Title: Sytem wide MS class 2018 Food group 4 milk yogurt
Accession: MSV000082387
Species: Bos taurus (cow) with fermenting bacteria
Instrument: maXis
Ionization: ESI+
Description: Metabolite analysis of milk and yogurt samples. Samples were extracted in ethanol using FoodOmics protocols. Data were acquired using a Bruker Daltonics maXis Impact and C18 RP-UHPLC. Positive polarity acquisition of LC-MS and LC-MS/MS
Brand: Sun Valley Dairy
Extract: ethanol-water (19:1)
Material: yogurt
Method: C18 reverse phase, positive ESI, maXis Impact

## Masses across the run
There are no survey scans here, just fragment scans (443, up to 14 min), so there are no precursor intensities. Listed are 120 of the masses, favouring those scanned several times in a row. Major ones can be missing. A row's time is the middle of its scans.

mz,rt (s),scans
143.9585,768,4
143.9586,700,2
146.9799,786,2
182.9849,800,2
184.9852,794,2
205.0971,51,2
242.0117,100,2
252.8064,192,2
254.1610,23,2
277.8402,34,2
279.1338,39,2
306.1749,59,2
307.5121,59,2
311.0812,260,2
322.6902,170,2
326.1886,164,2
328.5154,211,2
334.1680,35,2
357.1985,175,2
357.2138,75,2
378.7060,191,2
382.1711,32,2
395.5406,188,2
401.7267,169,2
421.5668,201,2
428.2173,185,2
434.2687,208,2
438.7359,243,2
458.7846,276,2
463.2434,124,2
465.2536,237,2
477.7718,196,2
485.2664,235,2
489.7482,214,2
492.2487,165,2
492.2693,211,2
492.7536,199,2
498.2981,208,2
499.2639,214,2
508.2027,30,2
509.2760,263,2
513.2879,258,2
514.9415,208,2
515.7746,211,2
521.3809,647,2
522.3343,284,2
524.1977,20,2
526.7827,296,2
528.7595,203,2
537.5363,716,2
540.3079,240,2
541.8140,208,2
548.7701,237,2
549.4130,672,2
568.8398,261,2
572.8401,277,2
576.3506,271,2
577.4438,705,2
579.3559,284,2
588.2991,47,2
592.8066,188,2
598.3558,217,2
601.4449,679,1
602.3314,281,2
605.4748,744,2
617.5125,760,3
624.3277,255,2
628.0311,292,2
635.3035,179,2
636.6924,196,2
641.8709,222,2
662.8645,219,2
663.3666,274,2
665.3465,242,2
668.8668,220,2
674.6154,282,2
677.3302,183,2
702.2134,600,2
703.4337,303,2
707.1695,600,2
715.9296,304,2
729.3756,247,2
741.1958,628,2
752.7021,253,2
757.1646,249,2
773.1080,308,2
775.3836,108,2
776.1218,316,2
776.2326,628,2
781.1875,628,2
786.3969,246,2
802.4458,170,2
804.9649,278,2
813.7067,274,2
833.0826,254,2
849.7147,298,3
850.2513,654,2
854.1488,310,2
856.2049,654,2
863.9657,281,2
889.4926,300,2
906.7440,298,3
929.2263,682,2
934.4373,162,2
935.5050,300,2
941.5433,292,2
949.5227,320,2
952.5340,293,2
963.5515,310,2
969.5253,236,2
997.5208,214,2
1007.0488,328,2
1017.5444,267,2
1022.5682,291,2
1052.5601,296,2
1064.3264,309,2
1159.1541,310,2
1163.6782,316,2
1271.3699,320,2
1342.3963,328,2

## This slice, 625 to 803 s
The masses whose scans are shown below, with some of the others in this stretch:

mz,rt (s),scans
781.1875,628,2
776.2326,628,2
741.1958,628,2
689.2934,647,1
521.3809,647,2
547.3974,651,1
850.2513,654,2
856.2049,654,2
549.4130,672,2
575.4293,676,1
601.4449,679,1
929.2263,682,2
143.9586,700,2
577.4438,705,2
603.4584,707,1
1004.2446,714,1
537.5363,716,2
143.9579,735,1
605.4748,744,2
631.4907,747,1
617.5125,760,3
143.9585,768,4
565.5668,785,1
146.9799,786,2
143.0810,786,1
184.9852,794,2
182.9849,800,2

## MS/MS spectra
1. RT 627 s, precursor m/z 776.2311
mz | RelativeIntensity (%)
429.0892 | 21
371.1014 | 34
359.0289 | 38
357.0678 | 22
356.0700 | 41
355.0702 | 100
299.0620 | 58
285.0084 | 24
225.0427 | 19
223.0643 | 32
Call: Reads as siloxane background ion.

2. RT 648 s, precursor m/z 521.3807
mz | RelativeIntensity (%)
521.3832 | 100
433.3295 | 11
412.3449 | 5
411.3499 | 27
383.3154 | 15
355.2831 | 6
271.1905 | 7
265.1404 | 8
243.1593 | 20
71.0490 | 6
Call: Ion formula C29H54NaO6+; adduct and structure open.
Peak formulas, by exact mass:
m/z 71.0490 C4H7O+
m/z 243.1593 C13H23O4+
m/z 265.1404 C13H22NaO4+
m/z 271.1905 C15H27O4+
m/z 383.3154 C23H43O4+
m/z 521.3832 C29H54NaO6+ precursor

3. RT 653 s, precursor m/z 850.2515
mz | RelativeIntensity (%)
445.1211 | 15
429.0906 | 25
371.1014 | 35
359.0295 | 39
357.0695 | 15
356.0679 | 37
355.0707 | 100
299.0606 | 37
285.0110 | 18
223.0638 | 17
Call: Reads as siloxane background ion.

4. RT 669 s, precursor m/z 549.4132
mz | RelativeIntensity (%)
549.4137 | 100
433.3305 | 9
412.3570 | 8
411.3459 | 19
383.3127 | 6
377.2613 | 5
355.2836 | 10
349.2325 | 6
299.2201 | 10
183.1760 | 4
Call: Tentative composition C31H58NaO6+.
Peak formulas, by exact mass:
m/z 355.2836 C21H39O4+
m/z 383.3127 C21H44NaO4+
m/z 433.3305 C25H46NaO4+
m/z 549.4137 C31H58NaO6+ precursor

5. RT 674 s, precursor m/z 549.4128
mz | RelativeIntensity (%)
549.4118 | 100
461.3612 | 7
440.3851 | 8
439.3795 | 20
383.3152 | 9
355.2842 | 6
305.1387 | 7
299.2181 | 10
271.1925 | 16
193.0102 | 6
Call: Tentative composition C31H58NaO6+.
Peak formulas, by exact mass:
m/z 299.2181 C15H32NaO4+
m/z 355.2842 C21H39O4+
m/z 383.3152 C23H43O4+
m/z 439.3795 C27H51O4+
m/z 549.4118 C31H58NaO6+ precursor

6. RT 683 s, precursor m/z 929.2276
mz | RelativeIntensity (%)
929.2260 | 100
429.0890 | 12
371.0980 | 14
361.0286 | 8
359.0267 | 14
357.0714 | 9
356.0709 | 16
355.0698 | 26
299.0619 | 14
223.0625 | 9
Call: Reads as siloxane background ion.

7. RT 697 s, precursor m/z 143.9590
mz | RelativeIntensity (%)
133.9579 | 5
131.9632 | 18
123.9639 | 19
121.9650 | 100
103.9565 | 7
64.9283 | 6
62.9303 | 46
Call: Reads as inorganic or metal-containing ion.

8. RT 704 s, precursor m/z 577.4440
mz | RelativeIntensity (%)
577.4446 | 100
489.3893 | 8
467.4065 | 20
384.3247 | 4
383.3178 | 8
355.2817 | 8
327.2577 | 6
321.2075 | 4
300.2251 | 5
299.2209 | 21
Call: Tentative composition C33H62NaO6+.
Peak formulas, by exact mass:
m/z 299.2209 C17H31O4+
m/z 355.2817 C19H40NaO4+
m/z 467.4065 C27H56NaO4+
m/z 489.3893 C29H54NaO4+ (C4H8O2 lost)
m/z 577.4446 C33H62NaO6+ precursor

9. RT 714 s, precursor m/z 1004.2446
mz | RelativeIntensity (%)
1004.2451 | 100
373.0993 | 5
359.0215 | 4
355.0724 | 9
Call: Reads as siloxane background ion.

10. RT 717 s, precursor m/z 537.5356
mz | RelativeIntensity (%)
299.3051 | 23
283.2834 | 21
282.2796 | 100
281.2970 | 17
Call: Tentatively N-[2-(hexadecanoylamino)ethyl]hexadecanamide, CCCCCCCCCCCCCCCC(=O)NCCNC(=O)CCCCCCCCCCCCCCC or a related isomer (C34H68N2O2, [M+H]+). Likely class: Fatty Acyls.
Peak formulas, by exact mass:
m/z 282.2796 C18H36NO+
m/z 299.3051 C18H39N2O+

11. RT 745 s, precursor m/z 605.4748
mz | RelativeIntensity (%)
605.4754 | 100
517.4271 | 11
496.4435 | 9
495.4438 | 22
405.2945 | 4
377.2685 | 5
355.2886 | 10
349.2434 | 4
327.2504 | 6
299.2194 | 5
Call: Tentative composition C35H66NaO6+. This scan alone may not settle the call.

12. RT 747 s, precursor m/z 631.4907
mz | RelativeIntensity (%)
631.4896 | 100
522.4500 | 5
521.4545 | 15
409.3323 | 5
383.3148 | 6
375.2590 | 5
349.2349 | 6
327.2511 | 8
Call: C37H68NaO6+; most likely C37H68O6 as [M+Na]+. No structure assigned. Likely class: Glycerolipids. This scan alone may not settle the call.
Peak formulas, by exact mass:
m/z 349.2349 C19H34NaO4+
m/z 383.3148 C23H43O4+
m/z 409.3323 C25H45O4+
m/z 631.4896 C37H68NaO6+ precursor

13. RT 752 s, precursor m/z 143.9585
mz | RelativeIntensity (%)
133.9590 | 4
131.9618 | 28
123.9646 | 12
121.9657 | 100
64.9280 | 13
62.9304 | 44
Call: Reads as inorganic or metal-containing ion.

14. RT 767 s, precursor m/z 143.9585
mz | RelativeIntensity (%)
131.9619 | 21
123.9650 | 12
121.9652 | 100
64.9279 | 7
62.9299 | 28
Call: Reads as inorganic or metal-containing ion.

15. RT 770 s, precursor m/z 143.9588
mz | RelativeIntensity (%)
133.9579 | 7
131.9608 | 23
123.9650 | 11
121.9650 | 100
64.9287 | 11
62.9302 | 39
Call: Reads as inorganic or metal-containing ion.

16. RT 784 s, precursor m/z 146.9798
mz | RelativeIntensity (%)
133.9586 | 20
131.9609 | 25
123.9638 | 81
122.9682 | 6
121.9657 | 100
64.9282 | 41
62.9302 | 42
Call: Reads as inorganic or metal-containing ion.

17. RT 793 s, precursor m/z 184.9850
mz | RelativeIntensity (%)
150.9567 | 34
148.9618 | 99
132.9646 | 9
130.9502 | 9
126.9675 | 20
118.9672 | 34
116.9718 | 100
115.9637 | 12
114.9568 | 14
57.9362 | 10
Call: Reads as inorganic or metal-containing ion.

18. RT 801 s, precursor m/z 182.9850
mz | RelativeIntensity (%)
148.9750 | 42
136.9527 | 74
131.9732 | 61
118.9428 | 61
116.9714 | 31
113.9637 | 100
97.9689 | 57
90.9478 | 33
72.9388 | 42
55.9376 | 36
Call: Reads as inorganic or metal-containing ion.

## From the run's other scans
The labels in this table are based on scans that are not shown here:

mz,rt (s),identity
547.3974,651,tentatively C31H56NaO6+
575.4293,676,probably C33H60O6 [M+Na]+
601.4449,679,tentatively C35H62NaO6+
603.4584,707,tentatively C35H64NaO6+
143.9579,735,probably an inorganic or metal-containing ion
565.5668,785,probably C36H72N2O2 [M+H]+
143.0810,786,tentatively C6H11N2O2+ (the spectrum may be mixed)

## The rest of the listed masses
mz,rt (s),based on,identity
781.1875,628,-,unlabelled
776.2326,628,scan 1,probably a siloxane background ion
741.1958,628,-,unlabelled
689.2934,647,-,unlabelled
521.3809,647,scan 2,C29H54NaO6+
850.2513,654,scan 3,probably a siloxane background ion
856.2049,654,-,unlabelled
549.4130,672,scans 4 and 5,tentatively C31H58NaO6+
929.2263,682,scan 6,probably a siloxane background ion
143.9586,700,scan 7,probably an inorganic or metal-containing ion
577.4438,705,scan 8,tentatively C33H62NaO6+
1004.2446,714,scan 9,probably a siloxane background ion
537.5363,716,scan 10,"tentatively N-[2-(hexadecanoylamino)ethyl]hexadecanamide or an isomer, C34H68N2O2 [M+H]+, usually a lab contaminant"
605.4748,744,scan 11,tentatively C35H66NaO6+
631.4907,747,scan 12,probably C37H68O6 [M+Na]+
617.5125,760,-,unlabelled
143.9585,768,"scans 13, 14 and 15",probably an inorganic or metal-containing ion
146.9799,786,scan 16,probably an inorganic or metal-containing ion
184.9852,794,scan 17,probably an inorganic or metal-containing ion
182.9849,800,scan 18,probably an inorganic or metal-containing ion